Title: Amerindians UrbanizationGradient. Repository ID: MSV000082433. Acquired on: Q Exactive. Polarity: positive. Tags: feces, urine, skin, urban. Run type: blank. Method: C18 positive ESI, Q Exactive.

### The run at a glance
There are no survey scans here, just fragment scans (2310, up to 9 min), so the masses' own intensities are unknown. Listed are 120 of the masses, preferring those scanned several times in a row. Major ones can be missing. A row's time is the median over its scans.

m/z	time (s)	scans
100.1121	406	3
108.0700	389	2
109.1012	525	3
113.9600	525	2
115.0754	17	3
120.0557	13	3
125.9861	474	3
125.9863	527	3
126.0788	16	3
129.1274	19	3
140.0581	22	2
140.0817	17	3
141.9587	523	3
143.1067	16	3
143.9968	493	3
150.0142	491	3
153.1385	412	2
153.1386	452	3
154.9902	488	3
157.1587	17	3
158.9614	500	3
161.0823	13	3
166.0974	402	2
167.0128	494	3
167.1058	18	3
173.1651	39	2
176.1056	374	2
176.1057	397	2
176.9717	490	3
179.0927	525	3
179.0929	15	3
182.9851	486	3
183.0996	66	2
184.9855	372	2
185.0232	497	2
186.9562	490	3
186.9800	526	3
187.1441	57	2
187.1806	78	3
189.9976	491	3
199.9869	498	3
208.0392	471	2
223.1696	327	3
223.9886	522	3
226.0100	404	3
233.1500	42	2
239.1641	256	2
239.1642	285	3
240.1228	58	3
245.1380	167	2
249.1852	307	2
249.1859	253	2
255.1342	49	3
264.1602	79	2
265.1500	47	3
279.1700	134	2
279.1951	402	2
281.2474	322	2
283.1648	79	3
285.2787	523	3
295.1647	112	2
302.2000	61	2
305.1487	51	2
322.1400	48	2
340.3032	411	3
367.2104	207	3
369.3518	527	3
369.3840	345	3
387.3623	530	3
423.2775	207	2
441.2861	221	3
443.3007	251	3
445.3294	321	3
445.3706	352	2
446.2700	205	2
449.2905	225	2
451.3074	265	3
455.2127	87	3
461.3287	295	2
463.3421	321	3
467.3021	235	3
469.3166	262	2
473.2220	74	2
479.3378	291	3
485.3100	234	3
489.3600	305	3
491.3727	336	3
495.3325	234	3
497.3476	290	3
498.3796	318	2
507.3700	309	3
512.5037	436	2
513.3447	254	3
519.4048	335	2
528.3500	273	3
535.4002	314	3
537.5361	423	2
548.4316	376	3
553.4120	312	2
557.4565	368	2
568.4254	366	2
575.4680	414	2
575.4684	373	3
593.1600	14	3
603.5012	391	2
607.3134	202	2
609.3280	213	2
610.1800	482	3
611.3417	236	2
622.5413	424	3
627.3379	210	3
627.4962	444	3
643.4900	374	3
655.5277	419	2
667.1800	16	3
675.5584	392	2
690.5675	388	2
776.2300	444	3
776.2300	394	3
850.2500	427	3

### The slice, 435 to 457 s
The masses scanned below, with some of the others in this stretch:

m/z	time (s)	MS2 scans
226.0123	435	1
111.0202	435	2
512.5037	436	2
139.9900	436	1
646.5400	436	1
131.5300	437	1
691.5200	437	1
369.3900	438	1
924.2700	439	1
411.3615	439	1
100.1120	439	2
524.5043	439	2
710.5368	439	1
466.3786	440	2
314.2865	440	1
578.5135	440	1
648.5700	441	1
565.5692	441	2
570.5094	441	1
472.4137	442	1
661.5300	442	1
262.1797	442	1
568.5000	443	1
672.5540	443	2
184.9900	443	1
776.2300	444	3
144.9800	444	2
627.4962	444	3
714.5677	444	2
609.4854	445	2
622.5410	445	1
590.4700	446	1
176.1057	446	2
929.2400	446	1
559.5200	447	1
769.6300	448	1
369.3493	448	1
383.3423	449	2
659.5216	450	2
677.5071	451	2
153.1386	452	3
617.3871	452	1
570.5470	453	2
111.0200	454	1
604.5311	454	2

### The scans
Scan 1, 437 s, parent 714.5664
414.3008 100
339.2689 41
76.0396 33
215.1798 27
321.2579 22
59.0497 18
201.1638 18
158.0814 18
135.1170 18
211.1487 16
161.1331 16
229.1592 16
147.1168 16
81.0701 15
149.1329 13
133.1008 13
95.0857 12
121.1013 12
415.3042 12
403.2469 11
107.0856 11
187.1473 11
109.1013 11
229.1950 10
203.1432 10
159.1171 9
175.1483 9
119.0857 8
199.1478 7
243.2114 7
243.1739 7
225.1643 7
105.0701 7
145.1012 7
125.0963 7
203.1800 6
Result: Likely formula C44H75NO6 ([M+H]+, ion C44H76NO6+).
Structure candidates for C44H75NO6 [M+H]+, most likely first:
CCCCCCCCC=CCCCCCCCC(=O)OC1CCC2(C)C(CCC3C2CC(O)C2(C)C(C(C)CCC(=O)NCC(=O)O)CCC32)C1 (in silico) 0.12
CCCCCCCCC=CCCCCCCCC(=O)OC1CC2CC(O)CCC2(C)C2CCC3(C)C(C(C)CCC(=O)NCC(=O)O)CCC3C12 (in silico) 0.04
not listed 0.84
Peaks:
59.0497 C3H7O+
76.0396 C2H6NO2+
81.0701 C6H9+
95.0857 C7H11+
105.0701 C8H9+
107.0856 C8H11+
109.1013 C8H13+
119.0857 C9H11+
125.0963 C8H13O+
135.1170 C10H15+
145.1012 C11H13+
147.1168 C11H15+
149.1329 C11H17+
158.0814 C7H12NO3+
159.1171 C12H15+
161.1331 C12H17+
175.1483 C13H19+
187.1473 C14H19+
199.1478 C15H19+
201.1638 C15H21+
203.1432 C14H19O+
203.1800 C15H23+
211.1487 C16H19+
215.1798 C16H23+
225.1643 C17H21+
229.1592 C16H21O+
229.1950 C17H25+
243.1739 C17H23O+
243.2114 C18H27+
321.2579 C24H33+
339.2689 C24H35O+
403.2469 C24H35O5+
414.3008 C26H40NO3+

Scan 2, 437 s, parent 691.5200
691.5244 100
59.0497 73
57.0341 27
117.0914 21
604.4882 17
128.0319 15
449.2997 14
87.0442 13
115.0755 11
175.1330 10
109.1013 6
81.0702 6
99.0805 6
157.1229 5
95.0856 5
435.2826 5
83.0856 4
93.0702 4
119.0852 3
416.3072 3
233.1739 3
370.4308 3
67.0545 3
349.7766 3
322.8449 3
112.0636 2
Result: Best ion formula, uncertain: C38H72N2NaO7+. This ion alone may not settle the call.
Peaks:
57.0341 C3H5O+
59.0497 C3H7O+
81.0702 C6H9+
83.0856 C6H11+
87.0442 C4H7O2+
93.0702 C7H9+
95.0856 C7H11+
99.0805 C6H11O+
109.1013 C8H13+
115.0755 C6H11O2+
117.0914 C6H13O2+
119.0852 C9H11+
128.0319 C3H7NNaO3+
157.1229 C9H17O2+
175.1330 C9H19O3+
233.1739 C12H25O4+
435.2826 C22H40N2NaO5+
449.2997 C23H42N2NaO5+
604.4882 C35H67NNaO5+ loss of C3H5NO2
691.5244 C38H72N2NaO7+ precursor

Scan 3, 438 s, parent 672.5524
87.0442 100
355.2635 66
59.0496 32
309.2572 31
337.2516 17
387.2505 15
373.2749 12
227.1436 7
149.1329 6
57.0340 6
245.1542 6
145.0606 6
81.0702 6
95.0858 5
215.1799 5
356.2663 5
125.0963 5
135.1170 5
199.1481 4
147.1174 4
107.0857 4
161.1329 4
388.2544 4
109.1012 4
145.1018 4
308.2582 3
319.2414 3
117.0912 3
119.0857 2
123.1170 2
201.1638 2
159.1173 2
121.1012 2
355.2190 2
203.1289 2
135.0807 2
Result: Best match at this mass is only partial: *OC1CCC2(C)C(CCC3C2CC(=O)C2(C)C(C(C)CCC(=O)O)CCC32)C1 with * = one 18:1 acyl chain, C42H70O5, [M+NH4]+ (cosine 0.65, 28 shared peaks). Tentative formulas, best first: C37H74N3O7+, score 0.19. Fragments with one fitting formula: 149.1329 C11H17+, 145.0606 C5H9N2O3+, 95.0858 C7H11+, 87.0442 C4H7O2+, 81.0702 C6H9+, 59.0496 C3H7O+, 57.0340 C3H5O+.

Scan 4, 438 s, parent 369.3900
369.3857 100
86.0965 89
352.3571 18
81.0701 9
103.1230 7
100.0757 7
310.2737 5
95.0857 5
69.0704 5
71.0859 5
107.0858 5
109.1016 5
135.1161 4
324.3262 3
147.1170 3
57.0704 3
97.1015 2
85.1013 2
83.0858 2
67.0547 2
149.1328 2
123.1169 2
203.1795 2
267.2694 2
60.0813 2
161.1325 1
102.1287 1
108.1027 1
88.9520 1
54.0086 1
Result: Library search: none. No formula scored well. Fragments with one fitting formula: 109.1016 C8H13+, 107.0858 C8H11+, 103.1230 C5H15N2+, 95.0857 C7H11+, 86.0965 C5H12N+, 81.0701 C6H9+, 71.0859 C5H11+, 69.0704 C5H9+. Often a marker: 86.0965 (leucine or isoleucine immonium); isomers are possible.

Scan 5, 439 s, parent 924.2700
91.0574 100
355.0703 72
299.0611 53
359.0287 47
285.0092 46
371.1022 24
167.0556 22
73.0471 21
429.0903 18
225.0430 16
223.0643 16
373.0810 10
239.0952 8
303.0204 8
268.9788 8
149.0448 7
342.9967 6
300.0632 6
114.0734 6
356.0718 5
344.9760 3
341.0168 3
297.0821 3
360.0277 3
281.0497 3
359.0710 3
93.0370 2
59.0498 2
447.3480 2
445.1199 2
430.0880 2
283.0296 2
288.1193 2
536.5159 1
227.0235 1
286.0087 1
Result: Reads as siloxane background ion.

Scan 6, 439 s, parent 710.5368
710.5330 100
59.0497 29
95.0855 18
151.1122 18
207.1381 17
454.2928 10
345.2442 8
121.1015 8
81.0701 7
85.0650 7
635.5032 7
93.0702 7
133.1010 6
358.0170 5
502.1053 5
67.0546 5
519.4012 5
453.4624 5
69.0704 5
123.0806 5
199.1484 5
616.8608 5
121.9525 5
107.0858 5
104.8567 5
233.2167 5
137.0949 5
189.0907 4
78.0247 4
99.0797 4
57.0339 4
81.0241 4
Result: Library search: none. Tentative formulas, best first: C44H72NO6+, score 0.50. Precursor loses C2H5NO2 to 635.5032. Fragments with one fitting formula: 151.1122 C10H15O+, 107.0858 C8H11+, 95.0855 C7H11+, 93.0702 C7H9+, 81.0701 C6H9+, 69.0704 C5H9+, 67.0546 C5H7+, 59.0497 C3H7O+, 57.0339 C3H5O+.

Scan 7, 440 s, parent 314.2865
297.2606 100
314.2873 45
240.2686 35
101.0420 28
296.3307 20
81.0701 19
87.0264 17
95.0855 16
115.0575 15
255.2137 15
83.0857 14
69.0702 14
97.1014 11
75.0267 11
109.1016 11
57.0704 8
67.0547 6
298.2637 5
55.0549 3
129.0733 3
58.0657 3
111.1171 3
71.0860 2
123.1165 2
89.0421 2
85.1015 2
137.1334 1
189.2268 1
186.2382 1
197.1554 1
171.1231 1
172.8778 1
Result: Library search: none. Tentative formulas, best first: C19H40NS+, score 0.24. Precursor loses NH3 to 297.2606, C3H9N to 255.2137. Fragments with one fitting formula: 109.1016 C8H13+, 97.1014 C7H13+, 95.0855 C7H11+, 83.0857 C6H11+, 81.0701 C6H9+, 69.0702 C5H9+, 67.0547 C5H7+, 57.0704 C4H9+.

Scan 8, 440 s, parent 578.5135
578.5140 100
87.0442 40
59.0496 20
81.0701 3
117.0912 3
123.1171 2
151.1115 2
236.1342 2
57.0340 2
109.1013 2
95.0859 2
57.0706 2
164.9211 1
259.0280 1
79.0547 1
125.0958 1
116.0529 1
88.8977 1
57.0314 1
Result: Tentatively the lipid Cer 34:0;O3 (C34H69NO4, [M+Na]+). This ion alone may not settle the call.
Peaks:
57.0340 C3H5O+
57.0706 C4H9+
59.0496 C3H7O+
81.0701 C6H9+
87.0442 C4H7O2+
95.0859 C7H11+
109.1013 C8H13+
117.0912 C6H13O2+
123.1171 C9H15+
151.1115 C10H15O+
578.5140 C34H69NNaO4+ precursor

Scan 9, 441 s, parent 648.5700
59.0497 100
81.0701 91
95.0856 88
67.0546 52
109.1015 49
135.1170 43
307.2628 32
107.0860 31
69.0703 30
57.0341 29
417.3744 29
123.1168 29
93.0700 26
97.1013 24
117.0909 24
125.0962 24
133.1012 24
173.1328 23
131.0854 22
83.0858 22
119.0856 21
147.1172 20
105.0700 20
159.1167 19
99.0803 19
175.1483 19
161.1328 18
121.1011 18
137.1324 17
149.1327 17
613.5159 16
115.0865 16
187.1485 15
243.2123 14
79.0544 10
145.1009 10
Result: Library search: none. Tentative formulas, best first: C44H74NO2+, score 0.64. If right, neutral C44H70O2, [M+NH4]+. Assuming C44H74NO2+: fragments: 417.3744 C28H49O2+, 307.2628 C20H35O2+, 243.2123 C18H27+, 187.1485 C14H19+, 175.1483 C13H19+, 173.1328 C13H17+, 161.1328 C12H17+, 159.1167 C12H15+, 149.1327 C11H17+, 147.1172 C11H15+, 145.1009 C11H13+, 137.1324 C10H17+, 135.1170 C10H15+, 131.0854 C10H11+, 125.0962 C8H13O+, 123.1168 C9H15+, 119.0856 C9H11+, 117.0909 C6H13O2+, 109.1015 C8H13+, 107.0860 C8H11+, 105.0700 C8H9+, 99.0803 C6H11O+, 97.1013 C7H13+, 95.0856 C7H11+, 93.0700 C7H9+, 83.0858 C6H11+, 81.0701 C6H9+, 79.0544 C6H7+, 69.0703 C5H9+, 67.0546 C5H7+, 59.0497 C3H7O+, 57.0341 C3H5O+.

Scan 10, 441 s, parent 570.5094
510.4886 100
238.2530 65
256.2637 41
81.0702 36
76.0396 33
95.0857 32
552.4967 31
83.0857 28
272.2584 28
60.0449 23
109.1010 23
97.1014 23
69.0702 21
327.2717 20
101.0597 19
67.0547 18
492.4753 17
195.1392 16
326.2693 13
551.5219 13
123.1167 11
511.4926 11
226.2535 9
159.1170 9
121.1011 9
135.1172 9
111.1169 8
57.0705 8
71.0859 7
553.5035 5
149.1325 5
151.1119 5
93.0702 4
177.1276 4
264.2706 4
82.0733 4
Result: Composition C34H68NO5+; not identified further.
Peaks:
57.0705 C4H9+
60.0449 C2H6NO+
67.0547 C5H7+
69.0702 C5H9+
71.0859 C5H11+
76.0396 C2H6NO2+
81.0702 C6H9+
83.0857 C6H11+
93.0702 C7H9+
95.0857 C7H11+
97.1014 C7H13+
101.0597 C5H9O2+
109.1010 C8H13+
111.1169 C8H15+
123.1167 C9H15+
135.1172 C10H15+
149.1325 C11H17+
151.1119 C10H15O+
159.1170 C12H15+
177.1276 C12H17O+
195.1392 C12H19O2+
226.2535 C15H32N+
238.2530 C16H32N+
256.2637 C16H34NO+
272.2584 C16H34NO2+
326.2693 C19H36NO3+
492.4753 C32H62NO2+ loss of C2H6O3
510.4886 C32H64NO3+ loss of C2H4O2
552.4967 C34H66NO4+ loss of H2O

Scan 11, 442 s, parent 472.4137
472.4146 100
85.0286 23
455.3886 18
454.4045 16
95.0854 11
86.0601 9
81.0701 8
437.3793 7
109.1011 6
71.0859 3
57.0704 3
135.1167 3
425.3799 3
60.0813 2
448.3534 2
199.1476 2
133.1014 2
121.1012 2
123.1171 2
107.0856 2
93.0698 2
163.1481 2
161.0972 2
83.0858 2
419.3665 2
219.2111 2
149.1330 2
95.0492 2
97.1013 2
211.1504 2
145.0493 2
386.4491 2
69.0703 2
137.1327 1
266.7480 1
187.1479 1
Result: The ion is best explained as C31H54NO2+.
Peaks:
57.0704 C4H9+
60.0813 C3H10N+
69.0703 C5H9+
71.0859 C5H11+
81.0701 C6H9+
83.0858 C6H11+
85.0286 C4H5O2+
86.0601 C4H8NO+
93.0698 C7H9+
95.0492 C6H7O+
95.0854 C7H11+
97.1013 C7H13+
107.0856 C8H11+
109.1011 C8H13+
123.1171 C9H15+
135.1167 C10H15+
137.1327 C10H17+
149.1330 C11H17+
161.0972 C11H13O+
163.1481 C12H19+
187.1479 C14H19+
199.1476 C15H19+
219.2111 C16H27+
419.3665 C31H47+ loss of 2 H2O + NH3
425.3799 C30H49O+ loss of CH5NO
437.3793 C31H49O+ loss of H2O + NH3
454.4045 C31H52NO+ loss of H2O
455.3886 C31H51O2+ loss of NH3
472.4146 C31H54NO2+ precursor

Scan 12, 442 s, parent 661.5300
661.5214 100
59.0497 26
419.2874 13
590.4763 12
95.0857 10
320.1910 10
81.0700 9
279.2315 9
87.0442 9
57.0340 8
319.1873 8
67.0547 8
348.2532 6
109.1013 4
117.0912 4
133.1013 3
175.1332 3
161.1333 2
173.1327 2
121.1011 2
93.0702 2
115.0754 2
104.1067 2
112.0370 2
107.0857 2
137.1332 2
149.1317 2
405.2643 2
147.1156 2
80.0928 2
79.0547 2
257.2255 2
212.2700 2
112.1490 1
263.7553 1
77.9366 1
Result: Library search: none. No formula scored well. Fragments with one fitting formula: 173.1327 C13H17+, 161.1333 C12H17+, 137.1332 C10H17+, 109.1013 C8H13+, 107.0857 C8H11+, 104.1067 C5H14NO+, 95.0857 C7H11+, 93.0702 C7H9+, 87.0442 C4H7O2+, 81.0700 C6H9+, 79.0547 C6H7+, 67.0547 C5H7+, 59.0497 C3H7O+, 57.0340 C3H5O+.

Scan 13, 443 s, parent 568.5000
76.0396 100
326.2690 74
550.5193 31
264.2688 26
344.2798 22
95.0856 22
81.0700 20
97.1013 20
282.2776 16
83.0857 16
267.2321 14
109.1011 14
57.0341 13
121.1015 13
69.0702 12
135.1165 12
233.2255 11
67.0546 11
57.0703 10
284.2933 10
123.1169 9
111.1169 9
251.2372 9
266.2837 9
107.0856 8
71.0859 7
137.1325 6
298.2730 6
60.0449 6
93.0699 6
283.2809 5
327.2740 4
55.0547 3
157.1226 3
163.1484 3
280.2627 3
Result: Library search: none. No formula scored well. Fragments with one fitting formula: 137.1325 C10H17+, 135.1165 C10H15+, 123.1169 C9H15+, 111.1169 C8H15+, 109.1011 C8H13+, 107.0856 C8H11+, 97.1013 C7H13+, 95.0856 C7H11+, 93.0699 C7H9+, 83.0857 C6H11+, 81.0700 C6H9+, 76.0396 C2H6NO2+, 71.0859 C5H11+, 69.0702 C5H9+, 67.0546 C5H7+, 60.0449 C2H6NO+, 57.0703 C4H9+, 57.0341 C3H5O+.

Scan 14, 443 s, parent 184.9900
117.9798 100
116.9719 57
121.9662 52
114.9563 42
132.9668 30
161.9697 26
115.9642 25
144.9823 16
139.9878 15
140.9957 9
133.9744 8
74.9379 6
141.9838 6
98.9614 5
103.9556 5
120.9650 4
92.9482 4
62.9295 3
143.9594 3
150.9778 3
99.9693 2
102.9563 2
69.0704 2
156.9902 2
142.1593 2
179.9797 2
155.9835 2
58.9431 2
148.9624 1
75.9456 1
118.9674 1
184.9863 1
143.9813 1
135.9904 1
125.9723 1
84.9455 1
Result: Reads as inorganic or metal-containing ion.

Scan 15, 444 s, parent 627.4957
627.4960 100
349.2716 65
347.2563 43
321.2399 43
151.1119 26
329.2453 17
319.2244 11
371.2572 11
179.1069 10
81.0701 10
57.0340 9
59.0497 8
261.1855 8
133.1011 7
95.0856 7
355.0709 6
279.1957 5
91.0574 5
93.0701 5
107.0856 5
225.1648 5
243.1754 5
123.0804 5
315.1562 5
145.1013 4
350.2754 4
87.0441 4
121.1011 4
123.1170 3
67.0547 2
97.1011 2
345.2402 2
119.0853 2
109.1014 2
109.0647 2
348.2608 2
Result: Likely formula C38H68O5 ([M+Na]+, ion C38H68NaO5+).
Peaks:
57.0340 C3H5O+
59.0497 C3H7O+
81.0701 C6H9+
87.0441 C4H7O2+
93.0701 C7H9+
95.0856 C7H11+
107.0856 C8H11+
123.0804 C8H11O+
145.1013 C11H13+
151.1119 C10H15O+
179.1069 C11H15O2+
225.1648 C17H21+
243.1754 C17H23O+
261.1855 C17H25O2+
279.1957 C17H27O3+
315.1562 C17H24NaO4+
319.2244 C18H32NaO3+
321.2399 C18H34NaO3+
329.2453 C20H34NaO2+
349.2716 C20H38NaO3+
371.2572 C22H36NaO3+
627.4960 C38H68NaO5+ precursor

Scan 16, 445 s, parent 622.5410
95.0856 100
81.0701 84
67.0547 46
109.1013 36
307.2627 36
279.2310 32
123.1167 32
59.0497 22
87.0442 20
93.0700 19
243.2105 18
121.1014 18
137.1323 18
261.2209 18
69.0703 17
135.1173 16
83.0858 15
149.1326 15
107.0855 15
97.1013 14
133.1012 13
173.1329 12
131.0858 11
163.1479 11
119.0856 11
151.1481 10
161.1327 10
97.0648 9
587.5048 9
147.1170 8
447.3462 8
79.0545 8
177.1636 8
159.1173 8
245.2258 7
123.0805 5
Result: Comes out with scan 15, and together they fit one molecule, C38H68O5, as [M+Na]+ there and [M+NH4]+ here. That would make the ion C38H72NO5+.
Peaks:
59.0497 C3H7O+
67.0547 C5H7+
69.0703 C5H9+
79.0545 C6H7+
81.0701 C6H9+
83.0858 C6H11+
87.0442 C4H7O2+
93.0700 C7H9+
95.0856 C7H11+
97.0648 C6H9O+
97.1013 C7H13+
107.0855 C8H11+
109.1013 C8H13+
119.0856 C9H11+
123.0805 C8H11O+
123.1167 C9H15+
131.0858 C10H11+
135.1173 C10H15+
137.1323 C10H17+
147.1170 C11H15+
149.1326 C11H17+
151.1481 C11H19+
159.1173 C12H15+
161.1327 C12H17+
163.1479 C12H19+
173.1329 C13H17+
177.1636 C13H21+
243.2105 C18H27+
245.2258 C18H29+
261.2209 C18H29O+
279.2310 C18H31O2+
307.2627 C20H35O2+
587.5048 C38H67O4+ loss of H2O + NH3

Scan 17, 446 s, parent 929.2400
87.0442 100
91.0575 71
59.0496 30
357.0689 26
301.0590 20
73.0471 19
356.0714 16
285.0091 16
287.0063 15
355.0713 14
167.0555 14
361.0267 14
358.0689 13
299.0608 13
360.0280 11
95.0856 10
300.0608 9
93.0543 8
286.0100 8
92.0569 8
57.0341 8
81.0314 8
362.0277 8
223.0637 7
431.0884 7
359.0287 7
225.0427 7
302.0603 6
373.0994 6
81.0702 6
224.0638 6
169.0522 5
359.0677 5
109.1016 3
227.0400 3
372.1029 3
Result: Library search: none. No formula scored well. Fragments with one fitting formula: 95.0856 C7H11+, 93.0543 C3H9O3+, 87.0442 C4H7O2+, 81.0702 C6H9+, 59.0496 C3H7O+, 57.0341 C3H5O+.

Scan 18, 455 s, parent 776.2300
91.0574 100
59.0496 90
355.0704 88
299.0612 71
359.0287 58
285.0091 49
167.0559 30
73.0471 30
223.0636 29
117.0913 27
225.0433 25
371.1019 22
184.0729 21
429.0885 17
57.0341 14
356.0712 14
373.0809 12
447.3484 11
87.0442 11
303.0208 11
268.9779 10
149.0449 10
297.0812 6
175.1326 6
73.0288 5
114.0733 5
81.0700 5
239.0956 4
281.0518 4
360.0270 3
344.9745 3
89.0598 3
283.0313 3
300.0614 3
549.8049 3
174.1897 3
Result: Reads as siloxane background ion.

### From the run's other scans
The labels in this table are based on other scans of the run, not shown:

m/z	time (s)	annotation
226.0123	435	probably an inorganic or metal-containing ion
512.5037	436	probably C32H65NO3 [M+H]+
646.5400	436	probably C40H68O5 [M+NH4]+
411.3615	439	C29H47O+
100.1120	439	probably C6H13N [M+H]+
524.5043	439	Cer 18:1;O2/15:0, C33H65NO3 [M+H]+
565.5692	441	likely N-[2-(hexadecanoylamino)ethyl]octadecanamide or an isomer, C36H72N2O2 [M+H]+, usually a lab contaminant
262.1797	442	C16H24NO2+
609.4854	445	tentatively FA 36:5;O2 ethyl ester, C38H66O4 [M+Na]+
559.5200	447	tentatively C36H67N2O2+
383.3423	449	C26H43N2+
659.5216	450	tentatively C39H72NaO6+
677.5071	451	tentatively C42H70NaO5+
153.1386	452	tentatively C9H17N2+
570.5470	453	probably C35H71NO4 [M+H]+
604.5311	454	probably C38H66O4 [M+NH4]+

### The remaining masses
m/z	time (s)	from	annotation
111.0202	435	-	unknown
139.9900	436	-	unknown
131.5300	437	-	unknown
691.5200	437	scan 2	tentatively C38H72N2NaO7+
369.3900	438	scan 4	unknown
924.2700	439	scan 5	probably a siloxane background ion
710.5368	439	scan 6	unknown
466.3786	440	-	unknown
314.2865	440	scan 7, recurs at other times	unknown (perhaps background, or a peak's tail)
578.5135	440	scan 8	tentatively Cer 34:0;O3, C34H69NO4 [M+Na]+
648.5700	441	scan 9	unknown
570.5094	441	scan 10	C34H68NO5+
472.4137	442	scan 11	C31H54NO2+
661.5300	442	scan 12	unknown
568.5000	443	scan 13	unknown
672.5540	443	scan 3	unknown
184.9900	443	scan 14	probably an inorganic or metal-containing ion
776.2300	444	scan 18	probably a siloxane background ion
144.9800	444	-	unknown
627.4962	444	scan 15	probably C38H68O5 [M+Na]+
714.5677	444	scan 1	probably C44H75NO6 [M+H]+
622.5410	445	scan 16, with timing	probably [M+NH4]+ of the molecule that gives 627.4962 (C38H68O5)
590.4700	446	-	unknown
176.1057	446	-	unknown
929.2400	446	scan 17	unknown
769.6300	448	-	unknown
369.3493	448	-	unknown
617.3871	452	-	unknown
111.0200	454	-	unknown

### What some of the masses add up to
- At 444 s, 2 masses probably come from one molecule, C38H68O5: 627.4962 [M+Na]+ and 622.5410 [M+NH4]+.